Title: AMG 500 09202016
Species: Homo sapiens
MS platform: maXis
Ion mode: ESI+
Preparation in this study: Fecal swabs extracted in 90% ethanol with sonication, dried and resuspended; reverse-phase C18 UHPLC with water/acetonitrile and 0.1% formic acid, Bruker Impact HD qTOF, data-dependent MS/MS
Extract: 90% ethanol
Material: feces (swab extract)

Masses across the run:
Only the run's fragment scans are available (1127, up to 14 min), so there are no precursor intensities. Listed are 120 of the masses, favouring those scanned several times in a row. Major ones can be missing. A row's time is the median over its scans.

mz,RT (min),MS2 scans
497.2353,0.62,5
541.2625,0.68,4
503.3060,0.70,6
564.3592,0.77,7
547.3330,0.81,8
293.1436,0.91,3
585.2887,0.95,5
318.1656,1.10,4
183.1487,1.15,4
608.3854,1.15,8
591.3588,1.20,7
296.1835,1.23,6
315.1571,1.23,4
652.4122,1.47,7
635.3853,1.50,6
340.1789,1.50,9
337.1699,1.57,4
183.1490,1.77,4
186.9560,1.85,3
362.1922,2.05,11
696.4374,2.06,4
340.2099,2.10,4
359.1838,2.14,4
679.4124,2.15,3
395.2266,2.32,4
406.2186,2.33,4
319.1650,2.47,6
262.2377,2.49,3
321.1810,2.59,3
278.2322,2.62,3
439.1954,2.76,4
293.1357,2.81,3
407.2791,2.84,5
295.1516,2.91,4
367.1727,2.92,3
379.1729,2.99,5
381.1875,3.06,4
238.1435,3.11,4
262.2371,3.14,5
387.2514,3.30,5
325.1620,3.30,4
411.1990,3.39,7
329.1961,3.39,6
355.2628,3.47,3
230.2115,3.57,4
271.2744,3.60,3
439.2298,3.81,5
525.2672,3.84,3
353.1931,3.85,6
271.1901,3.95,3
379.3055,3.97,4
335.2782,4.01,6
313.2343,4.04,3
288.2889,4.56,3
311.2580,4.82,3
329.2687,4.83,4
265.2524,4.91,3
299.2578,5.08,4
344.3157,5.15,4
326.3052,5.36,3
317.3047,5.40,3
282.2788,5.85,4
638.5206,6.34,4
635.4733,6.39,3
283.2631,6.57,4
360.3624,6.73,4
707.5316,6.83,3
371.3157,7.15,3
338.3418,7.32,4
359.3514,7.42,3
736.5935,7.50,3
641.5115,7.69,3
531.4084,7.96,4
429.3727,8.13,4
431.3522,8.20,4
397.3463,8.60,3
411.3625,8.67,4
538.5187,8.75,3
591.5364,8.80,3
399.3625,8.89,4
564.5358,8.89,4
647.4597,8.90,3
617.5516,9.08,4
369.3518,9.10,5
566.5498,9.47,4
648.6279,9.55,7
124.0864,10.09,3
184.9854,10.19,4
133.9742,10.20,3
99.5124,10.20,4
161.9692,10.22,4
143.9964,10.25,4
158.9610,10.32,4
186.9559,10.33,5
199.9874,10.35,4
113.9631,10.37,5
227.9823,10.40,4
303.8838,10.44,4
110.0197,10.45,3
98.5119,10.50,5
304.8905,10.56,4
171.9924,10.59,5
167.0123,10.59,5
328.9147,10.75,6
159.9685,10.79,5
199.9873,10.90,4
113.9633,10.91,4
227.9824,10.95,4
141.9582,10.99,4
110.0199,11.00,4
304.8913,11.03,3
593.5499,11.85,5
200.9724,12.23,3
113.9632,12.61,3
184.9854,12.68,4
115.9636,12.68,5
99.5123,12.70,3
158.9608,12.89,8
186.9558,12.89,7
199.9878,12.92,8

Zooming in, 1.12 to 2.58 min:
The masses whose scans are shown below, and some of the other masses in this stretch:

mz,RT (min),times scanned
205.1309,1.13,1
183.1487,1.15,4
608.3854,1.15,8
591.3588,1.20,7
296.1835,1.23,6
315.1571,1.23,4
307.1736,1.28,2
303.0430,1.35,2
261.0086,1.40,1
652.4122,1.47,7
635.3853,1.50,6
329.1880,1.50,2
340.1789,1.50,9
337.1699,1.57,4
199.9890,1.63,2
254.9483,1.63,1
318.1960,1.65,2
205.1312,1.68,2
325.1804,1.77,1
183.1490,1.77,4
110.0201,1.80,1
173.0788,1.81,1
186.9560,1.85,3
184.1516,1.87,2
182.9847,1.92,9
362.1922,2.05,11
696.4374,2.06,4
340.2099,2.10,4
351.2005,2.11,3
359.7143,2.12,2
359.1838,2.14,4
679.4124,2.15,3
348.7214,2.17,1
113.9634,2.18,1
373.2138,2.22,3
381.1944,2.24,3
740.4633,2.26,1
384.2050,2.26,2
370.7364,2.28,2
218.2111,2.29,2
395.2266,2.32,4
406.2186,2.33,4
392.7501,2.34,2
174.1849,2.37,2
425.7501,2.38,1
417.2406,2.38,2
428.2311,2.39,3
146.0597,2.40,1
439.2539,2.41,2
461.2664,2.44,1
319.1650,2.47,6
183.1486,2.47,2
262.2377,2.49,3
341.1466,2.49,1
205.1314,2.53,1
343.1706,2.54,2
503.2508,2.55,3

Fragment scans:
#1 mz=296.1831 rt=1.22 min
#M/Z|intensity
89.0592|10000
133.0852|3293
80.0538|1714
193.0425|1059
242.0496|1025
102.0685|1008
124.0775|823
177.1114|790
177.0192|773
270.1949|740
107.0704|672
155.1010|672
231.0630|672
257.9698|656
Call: Best ion formula, uncertain: C14H27NNaO4+.
Annotated peaks:
- 107.0704 C4H11O3+ (C10H16NNaO lost)

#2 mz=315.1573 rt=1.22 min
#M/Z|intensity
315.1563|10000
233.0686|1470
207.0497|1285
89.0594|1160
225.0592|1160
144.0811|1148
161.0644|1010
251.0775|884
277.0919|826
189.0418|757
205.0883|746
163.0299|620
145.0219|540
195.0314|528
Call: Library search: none. No formula scored well. By mass alone: 144.0811 C10H10N+, 89.0594 C4H9O2+. Often a marker: 89.0594 (polyethylene glycol unit); isomers are possible.

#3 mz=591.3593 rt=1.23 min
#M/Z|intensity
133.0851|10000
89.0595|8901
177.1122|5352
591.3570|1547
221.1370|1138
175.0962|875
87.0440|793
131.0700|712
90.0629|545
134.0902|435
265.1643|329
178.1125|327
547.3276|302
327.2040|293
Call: Level 2: HO-PEG13-OH | C26H54O14 | [M+H]+ | OCCOCCOCCOCCOCCOCCOCCOCCOCCOCCOCCOCCOCCO.
Annotated peaks:
- 87.0440 C4H7O2+
- 89.0595 C4H9O2+
- 131.0700 C6H11O3+
- 133.0851 C6H13O3+
- 175.0962 C8H15O4+
- 177.1122 C8H17O4+
- 221.1370 C10H21O5+
- 265.1643 C12H25O6+
- 591.3570 precursor

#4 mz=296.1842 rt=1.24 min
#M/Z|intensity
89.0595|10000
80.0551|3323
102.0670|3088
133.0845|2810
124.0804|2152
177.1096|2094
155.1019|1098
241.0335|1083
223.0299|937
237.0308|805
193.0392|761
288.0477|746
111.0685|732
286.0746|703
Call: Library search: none. No formula scored well. By mass alone: 89.0595 C4H9O2+. Often a marker: 89.0595 (polyethylene glycol unit); isomers are possible.

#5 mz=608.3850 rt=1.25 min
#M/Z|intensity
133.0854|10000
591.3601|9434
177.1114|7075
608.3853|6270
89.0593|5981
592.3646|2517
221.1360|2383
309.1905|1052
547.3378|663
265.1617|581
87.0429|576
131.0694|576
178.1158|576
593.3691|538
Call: Elutes with scan 3, and the two masses fit one molecule, C26H54O14, as [M+H]+ there and [M+NH4]+ here. [M+NH4]+ of C26H54O14, probably HO-PEG13-OH, OCCOCCOCCOCCOCCOCCOCCOCCOCCOCCOCCOCCOCCO. Class: Organooxygen compounds.
Annotated peaks:
- 87.0429 C4H7O2+
- 89.0593 C4H9O2+
- 131.0694 C6H11O3+
- 133.0854 C6H13O3+
- 177.1114 C8H17O4+
- 309.1905 C14H29O7+
- 591.3601 C26H55O14+ (NH3 lost)
- 608.3853 precursor
Possible structures for C26H54O14 [M+NH4]+ (probability):
- HO-PEG13-OH, OCCOCCOCCOCCOCCOCCOCCOCCOCCOCCOCCOCCOCCO: 86%
- something else: 14%

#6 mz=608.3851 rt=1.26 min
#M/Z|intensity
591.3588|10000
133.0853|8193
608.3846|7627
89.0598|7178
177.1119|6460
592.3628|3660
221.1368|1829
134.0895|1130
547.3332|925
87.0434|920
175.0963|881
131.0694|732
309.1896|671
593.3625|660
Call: Comes out with scan 3, and the two masses fit one molecule, C26H54O14, as [M+H]+ there and [M+NH4]+ here. [M+NH4]+ of C26H54O14, probably HO-PEG13-OH, OCCOCCOCCOCCOCCOCCOCCOCCOCCOCCOCCOCCOCCO. Class: Organooxygen compounds.
Annotated peaks:
- 87.0434 C4H7O2+
- 89.0598 C4H9O2+
- 131.0694 C6H11O3+
- 133.0853 C6H13O3+
- 175.0963 C8H15O4+
- 177.1119 C8H17O4+
- 221.1368 C10H21O5+
- 309.1896 C14H29O7+
- 547.3332 C24H51O13+ (C2H7NO lost)
- 591.3588 C26H55O14+ (NH3 lost)
- 608.3846 precursor
Possible structures for C26H54O14 [M+NH4]+ (probability):
- HO-PEG13-OH, OCCOCCOCCOCCOCCOCCOCCOCCOCCOCCOCCOCCOCCO: 86%
- something else: 14%

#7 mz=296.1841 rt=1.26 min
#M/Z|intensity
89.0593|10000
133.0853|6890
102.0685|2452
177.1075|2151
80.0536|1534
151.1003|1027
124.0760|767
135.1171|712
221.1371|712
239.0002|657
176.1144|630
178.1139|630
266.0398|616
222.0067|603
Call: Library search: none. Ranked ion formulas (unconfirmed): C16H26NO4+, score 0.21. By mass alone: 135.1171 C10H15+, 124.0760 C7H10NO+, 89.0593 C4H9O2+. Often a marker: 89.0593 (polyethylene glycol unit); isomers are possible.

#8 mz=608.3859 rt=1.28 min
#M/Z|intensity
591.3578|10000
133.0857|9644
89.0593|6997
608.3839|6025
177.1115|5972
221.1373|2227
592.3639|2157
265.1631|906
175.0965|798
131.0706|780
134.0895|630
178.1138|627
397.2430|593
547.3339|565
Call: Comes out with scan 3, and together they fit one molecule, C26H54O14, as [M+H]+ there and [M+NH4]+ here. [M+NH4]+ of C26H54O14, probably HO-PEG13-OH, OCCOCCOCCOCCOCCOCCOCCOCCOCCOCCOCCOCCOCCO. Class: Organooxygen compounds.
Annotated peaks:
- 89.0593 C4H9O2+
- 131.0706 C6H11O3+
- 133.0857 C6H13O3+
- 175.0965 C8H15O4+
- 177.1115 C8H17O4+
- 221.1373 C10H21O5+
- 265.1631 C12H25O6+
- 591.3578 C26H55O14+ (NH3 lost)
- 608.3839 precursor
Possible structures for C26H54O14 [M+NH4]+ (probability):
- HO-PEG13-OH, OCCOCCOCCOCCOCCOCCOCCOCCOCCOCCOCCOCCOCCO: 86%
- something else: 14%

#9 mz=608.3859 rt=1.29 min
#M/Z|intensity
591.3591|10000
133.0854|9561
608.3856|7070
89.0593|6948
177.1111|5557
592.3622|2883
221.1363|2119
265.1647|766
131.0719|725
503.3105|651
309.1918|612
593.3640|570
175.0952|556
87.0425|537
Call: Comes out with scan 3, and the two masses fit one molecule, C26H54O14, as [M+H]+ there and [M+NH4]+ here. [M+NH4]+ of C26H54O14, probably HO-PEG13-OH, OCCOCCOCCOCCOCCOCCOCCOCCOCCOCCOCCOCCOCCO. Class: Organooxygen compounds.
Annotated peaks:
- 89.0593 C4H9O2+
- 133.0854 C6H13O3+
- 175.0952 C8H15O4+
- 177.1111 C8H17O4+
- 265.1647 C12H25O6+
- 591.3591 C26H55O14+ (NH3 lost)
- 608.3856 precursor
Possible structures for C26H54O14 [M+NH4]+ (probability):
- HO-PEG13-OH, OCCOCCOCCOCCOCCOCCOCCOCCOCCOCCOCCOCCOCCO: 86%
- something else: 14%

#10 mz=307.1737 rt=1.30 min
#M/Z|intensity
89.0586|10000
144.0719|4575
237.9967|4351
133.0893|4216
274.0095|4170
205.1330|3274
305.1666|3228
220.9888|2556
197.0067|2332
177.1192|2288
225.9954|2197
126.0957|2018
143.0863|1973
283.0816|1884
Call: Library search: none. No formula scored well. By mass alone: 89.0586 C4H9O2+. Often a marker: 89.0586 (polyethylene glycol unit); isomers are possible.

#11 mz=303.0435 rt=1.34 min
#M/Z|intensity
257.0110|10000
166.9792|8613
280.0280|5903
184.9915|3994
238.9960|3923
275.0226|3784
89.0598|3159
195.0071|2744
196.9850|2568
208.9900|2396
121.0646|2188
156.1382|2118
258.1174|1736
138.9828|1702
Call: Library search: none. No formula scored well. By mass alone: 121.0646 C8H9O+, 89.0598 C4H9O2+. Often a marker: 89.0598 (polyethylene glycol unit); isomers are possible.

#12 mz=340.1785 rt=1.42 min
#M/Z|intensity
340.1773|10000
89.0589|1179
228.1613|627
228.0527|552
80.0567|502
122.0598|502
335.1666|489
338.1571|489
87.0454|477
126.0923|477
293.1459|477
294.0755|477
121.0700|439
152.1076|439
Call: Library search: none. No formula scored well. By mass alone: 122.0598 C7H8NO+, 89.0589 C4H9O2+. Often a marker: 89.0589 (polyethylene glycol unit); isomers are possible.

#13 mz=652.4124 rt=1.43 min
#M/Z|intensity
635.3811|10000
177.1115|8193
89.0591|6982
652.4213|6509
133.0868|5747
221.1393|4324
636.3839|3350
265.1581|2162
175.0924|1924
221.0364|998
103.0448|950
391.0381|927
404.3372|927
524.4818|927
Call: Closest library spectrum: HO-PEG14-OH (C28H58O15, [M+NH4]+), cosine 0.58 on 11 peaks; too weak to name it. No formula scored well. By mass alone: 89.0591 C4H9O2+. Often a marker: 89.0591 (polyethylene glycol unit); isomers are possible.

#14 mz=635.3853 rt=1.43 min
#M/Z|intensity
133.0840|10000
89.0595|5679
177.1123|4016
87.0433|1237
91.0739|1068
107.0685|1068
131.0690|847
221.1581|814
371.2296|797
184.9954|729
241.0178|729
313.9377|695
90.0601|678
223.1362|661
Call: Best ion formula, uncertain: C28H59O15+. A better scan would help confirm this.

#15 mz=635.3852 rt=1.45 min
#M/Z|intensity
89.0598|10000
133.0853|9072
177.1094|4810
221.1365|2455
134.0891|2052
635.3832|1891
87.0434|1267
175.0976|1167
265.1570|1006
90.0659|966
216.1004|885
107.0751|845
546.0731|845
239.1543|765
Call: [M+H]+ of C28H58O15, probably HO-PEG14-OH, OCCOCCOCCOCCOCCOCCOCCOCCOCCOCCOCCOCCOCCOCCO. Class: Organooxygen compounds. A better scan would help confirm this.
Annotated peaks:
- 87.0434 C4H7O2+
- 89.0598 C4H9O2+
- 133.0853 C6H13O3+
- 221.1365 C10H21O5+
- 265.1570 C19H21O+
- 635.3832 precursor
Possible structures for C28H58O15 [M+H]+ (probability):
- HO-PEG14-OH, OCCOCCOCCOCCOCCOCCOCCOCCOCCOCCOCCOCCOCCOCCO: 79%
- COC(COCCO)COCC(COCC(COCC(COCC(COCC(COCCO)OC)OC)OC)OC)OC: 4%
- something else: 17%

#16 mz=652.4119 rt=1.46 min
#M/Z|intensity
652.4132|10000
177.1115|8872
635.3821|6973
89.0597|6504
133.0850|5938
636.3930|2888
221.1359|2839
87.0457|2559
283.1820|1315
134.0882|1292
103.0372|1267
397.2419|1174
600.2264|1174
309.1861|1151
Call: Elutes with scan 15, and the two masses fit one molecule, C28H58O15, as [M+H]+ there and [M+NH4]+ here. [M+NH4]+ of C28H58O15, probably HO-PEG14-OH, OCCOCCOCCOCCOCCOCCOCCOCCOCCOCCOCCOCCOCCOCCO. Class: Organooxygen compounds.
Annotated peaks:
- 89.0597 C4H9O2+
- 133.0850 C6H13O3+
- 177.1115 C8H17O4+
- 635.3821 C28H59O15+ (NH3 lost)
- 652.4132 precursor
Possible structures for C28H58O15 [M+NH4]+ (probability):
- HO-PEG14-OH, OCCOCCOCCOCCOCCOCCOCCOCCOCCOCCOCCOCCOCCOCCO: 85%
- something else: 15%

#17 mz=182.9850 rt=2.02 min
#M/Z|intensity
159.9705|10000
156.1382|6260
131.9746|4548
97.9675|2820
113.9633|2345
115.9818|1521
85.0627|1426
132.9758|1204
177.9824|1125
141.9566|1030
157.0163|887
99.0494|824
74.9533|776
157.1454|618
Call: Likely inorganic or metal-containing ion.

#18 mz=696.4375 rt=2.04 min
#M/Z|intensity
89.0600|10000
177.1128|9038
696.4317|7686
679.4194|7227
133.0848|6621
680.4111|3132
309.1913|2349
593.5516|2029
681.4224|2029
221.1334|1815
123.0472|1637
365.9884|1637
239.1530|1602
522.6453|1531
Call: HO-PEG15-OH, OCCOCCOCCOCCOCCOCCOCCOCCOCCOCCOCCOCCOCCOCCOCCO; C30H62O16, [M+NH4]+. No standard was run.

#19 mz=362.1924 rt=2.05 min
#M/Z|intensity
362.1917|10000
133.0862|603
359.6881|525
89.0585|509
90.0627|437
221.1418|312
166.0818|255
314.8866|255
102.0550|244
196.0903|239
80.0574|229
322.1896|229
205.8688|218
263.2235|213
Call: Best ion formula, uncertain: C18H29NNaO5+. Another ion of the same compound would help confirm this.

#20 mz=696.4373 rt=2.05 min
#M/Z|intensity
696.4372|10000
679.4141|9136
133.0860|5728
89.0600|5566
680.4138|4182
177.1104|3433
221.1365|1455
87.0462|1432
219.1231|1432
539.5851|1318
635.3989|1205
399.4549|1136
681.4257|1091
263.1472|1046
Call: Best ion formula, uncertain: C30H66NO16+. A better scan would help confirm this.

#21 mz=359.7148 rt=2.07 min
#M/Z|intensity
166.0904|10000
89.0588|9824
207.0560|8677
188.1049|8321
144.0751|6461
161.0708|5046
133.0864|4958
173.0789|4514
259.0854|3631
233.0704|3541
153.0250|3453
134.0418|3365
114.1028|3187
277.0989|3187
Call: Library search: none. No formula scored well. By mass alone: 133.0864 C6H13O3+, 89.0588 C4H9O2+. Often a marker: 133.0864 (polyethylene glycol unit), 89.0588 (polyethylene glycol unit); isomers are possible.

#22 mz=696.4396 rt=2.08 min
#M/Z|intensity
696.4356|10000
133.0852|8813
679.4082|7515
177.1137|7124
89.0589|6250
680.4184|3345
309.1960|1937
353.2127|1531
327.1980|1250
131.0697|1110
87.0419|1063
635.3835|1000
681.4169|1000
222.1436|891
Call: Ion formula C30H66NO16+; adduct and structure open. Class: Organooxygen compounds.
Annotated peaks:
- 89.0589 C4H9O2+
- 131.0697 C6H11O3+
- 133.0852 C6H13O3+
- 177.1137 C11H15NO+•
- 327.1980 C24H25N+•
- 353.2127 C26H27N+•
- 635.3835 C28H59O15+ (C2H7NO lost)
- 679.4082 C30H63O16+ (NH3 lost)
- 696.4356 precursor

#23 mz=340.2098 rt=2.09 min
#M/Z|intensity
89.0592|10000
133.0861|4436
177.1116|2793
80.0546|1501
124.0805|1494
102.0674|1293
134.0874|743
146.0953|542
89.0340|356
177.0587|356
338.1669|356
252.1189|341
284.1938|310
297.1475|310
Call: Best ion formula, uncertain: C18H30NO5+. A better scan would help confirm this.
Annotated peaks:
- 146.0953 C10H12N+ (C8H18O5 lost)

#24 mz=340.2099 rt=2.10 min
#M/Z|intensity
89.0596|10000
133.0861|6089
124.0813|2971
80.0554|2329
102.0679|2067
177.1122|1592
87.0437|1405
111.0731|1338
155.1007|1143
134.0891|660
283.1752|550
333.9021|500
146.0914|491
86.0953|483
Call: Best ion formula, uncertain: C18H30NO5+. A better scan would help confirm this.
Annotated peaks:
- 86.0953 C5H12N+
- 87.0437 C4H7O2+

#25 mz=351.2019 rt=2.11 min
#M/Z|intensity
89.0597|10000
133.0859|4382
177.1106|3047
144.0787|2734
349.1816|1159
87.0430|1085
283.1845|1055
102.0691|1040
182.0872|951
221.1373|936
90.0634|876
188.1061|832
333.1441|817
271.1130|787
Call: Best ion formula, uncertain: C16H31O8+. A better scan would help confirm this.
Annotated peaks:
- 87.0430 C4H7O2+
- 89.0597 C4H9O2+
- 133.0859 C6H13O3+
- 177.1106 C8H17O4+ (C8H14O4 lost)
- 221.1373 C10H21O5+ (C6H10O3 lost)
Possible structures for C16H30O8 [M+H]+ (probability):
- C#COCCOCCOCCOCCOCCOCCOCCO: 10%
- OCCOCCOCCOCC#CCOCCOCCOCCO: 8%
- something else: 82%

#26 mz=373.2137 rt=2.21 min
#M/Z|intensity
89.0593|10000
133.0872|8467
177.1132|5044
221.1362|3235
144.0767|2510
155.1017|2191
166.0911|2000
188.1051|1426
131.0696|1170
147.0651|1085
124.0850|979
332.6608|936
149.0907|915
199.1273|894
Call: Likely magnesium adduct ion: MgC11H33N4O8+.

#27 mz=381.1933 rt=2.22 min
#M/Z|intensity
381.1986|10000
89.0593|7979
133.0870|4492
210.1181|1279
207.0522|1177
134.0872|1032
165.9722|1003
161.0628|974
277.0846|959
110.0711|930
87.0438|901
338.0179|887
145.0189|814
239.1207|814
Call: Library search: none. No formula scored well. By mass alone: 89.0593 C4H9O2+, 87.0438 C4H7O2+. Often a marker: 89.0593 (polyethylene glycol unit); isomers are possible.

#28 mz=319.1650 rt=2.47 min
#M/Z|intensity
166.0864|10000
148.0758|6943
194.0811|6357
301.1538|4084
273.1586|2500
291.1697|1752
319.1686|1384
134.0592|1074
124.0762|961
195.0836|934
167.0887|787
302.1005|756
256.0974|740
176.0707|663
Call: Ion C17H23N2O4+, likely [M+H]+ of C17H22N2O4; structure open.
Annotated peaks:
- 124.0762 C7H10NO+ (C10H13NO3 lost)
- 134.0592 C8H8NO+ (C9H15NO3 lost)
- 148.0758 C9H10NO+ (C8H13NO3 lost)
- 166.0864 C9H12NO2+ (C8H11NO2 lost)
- 176.0707 C10H10NO2+ (C7H13NO2 lost)
- 194.0811 C10H12NO3+ (C7H11NO lost)
- 256.0974 C15H14NO3+
- 273.1586 C16H21N2O2+ (CH2O2 lost)
- 291.1697 C16H23N2O3+ (CO lost)
- 301.1538 C17H21N2O3+ (H2O lost)

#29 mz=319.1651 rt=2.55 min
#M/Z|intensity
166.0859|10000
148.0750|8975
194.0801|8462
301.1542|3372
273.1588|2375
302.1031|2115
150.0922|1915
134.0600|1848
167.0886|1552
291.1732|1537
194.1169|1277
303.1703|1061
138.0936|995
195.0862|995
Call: Ion C17H23N2O4+, likely [M+H]+ of C17H22N2O4; structure open.
Annotated peaks:
- 134.0600 C8H8NO+ (C9H15NO3 lost)
- 148.0750 C9H10NO+ (C8H13NO3 lost)
- 166.0859 C9H12NO2+ (C8H11NO2 lost)
- 194.0801 C10H12NO3+ (C7H11NO lost)
- 194.1169 C11H16NO2+ (C6H7NO2 lost)
- 273.1588 C16H21N2O2+ (CH2O2 lost)
- 301.1542 C17H21N2O3+ (H2O lost)

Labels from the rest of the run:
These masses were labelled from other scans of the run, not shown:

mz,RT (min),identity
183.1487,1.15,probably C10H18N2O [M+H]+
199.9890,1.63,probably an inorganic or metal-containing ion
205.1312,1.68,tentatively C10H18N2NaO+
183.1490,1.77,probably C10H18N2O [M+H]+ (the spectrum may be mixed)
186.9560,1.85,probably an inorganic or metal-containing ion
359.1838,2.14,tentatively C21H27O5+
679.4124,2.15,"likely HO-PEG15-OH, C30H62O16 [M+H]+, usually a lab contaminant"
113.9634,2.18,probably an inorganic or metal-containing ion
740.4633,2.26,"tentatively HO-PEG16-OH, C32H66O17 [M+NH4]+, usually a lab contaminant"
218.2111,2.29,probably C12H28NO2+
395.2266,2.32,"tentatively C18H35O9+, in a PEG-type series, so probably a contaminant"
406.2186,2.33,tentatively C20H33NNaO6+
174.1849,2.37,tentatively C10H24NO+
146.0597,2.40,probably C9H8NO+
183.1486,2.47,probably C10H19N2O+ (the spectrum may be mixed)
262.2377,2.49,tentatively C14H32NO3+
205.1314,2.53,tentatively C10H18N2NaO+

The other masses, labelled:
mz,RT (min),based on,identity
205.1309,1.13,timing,probably [M+Na]+ of the molecule that gives 183.1487 (C10H18N2O)
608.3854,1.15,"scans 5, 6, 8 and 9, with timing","probably [M+NH4]+ of the molecule that gives 591.3588 (putatively HO-PEG13-OH), usually a lab contaminant"
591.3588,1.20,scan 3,"putatively HO-PEG13-OH, C26H54O14 [M+H]+, usually a lab contaminant"
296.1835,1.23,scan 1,tentatively C14H27NNaO4+
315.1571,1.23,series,"likely a PEG-type polymer or detergent, in a series with steps of C2H4O"
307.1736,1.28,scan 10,unknown
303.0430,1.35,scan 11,unknown
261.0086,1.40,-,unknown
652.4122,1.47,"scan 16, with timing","probably [M+NH4]+ of the molecule that gives 635.3853 (likely HO-PEG14-OH), usually a lab contaminant"
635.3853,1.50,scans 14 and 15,"likely HO-PEG14-OH, C28H58O15 [M+H]+, usually a lab contaminant"
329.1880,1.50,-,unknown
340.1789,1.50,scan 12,unknown
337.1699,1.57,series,"likely a PEG-type polymer or detergent, in a series with steps of C2H4O"
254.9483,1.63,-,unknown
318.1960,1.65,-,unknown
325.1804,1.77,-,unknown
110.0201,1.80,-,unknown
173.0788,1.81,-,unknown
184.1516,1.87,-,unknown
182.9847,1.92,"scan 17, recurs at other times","probably an inorganic or metal-containing ion (perhaps background, or a peak's tail)"
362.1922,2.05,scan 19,tentatively C18H29NNaO5+
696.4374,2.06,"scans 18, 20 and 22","likely HO-PEG15-OH, C30H62O16 [M+NH4]+, usually a lab contaminant"
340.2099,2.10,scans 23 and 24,tentatively C18H30NO5+
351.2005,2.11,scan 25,"tentatively C16H31O8+, in a PEG-type series, so probably a contaminant"
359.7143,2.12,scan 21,unknown
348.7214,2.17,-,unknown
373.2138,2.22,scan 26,"probably a magnesium adduct ion, in a PEG-type series, so probably a contaminant"
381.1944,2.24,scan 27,unknown
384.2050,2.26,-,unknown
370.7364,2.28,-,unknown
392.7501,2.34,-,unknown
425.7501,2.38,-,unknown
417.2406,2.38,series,"likely a PEG-type polymer or detergent, in a series with steps of C2H4O"
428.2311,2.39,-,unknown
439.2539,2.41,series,"likely a PEG-type polymer or detergent, in a series with steps of C2H4O"
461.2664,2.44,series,"likely a PEG-type polymer or detergent, in a series with steps of C2H4O"
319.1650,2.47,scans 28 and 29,probably C17H22N2O4 [M+H]+
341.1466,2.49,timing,probably [M+Na]+ of the molecule that gives 319.1650 (C17H22N2O4)
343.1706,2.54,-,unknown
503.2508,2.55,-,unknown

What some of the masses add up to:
- At 1.15 min, 2 masses probably come from one molecule, C10H18N2O: 183.1487 [M+H]+ and 205.1309 [M+Na]+.
- At 1.20 min, 2 masses probably come from one molecule, putatively HO-PEG13-OH (C26H54O14), usually a lab contaminant: 591.3588 [M+H]+ and 608.3854 [M+NH4]+.
- At 1.50 min, 2 masses probably come from one molecule, likely HO-PEG14-OH (C28H58O15), usually a lab contaminant: 635.3853 [M+H]+ and 652.4122 [M+NH4]+.
- At 2.47 min, 2 masses probably come from one molecule, C17H22N2O4: 319.1650 [M+H]+ and 341.1466 [M+Na]+.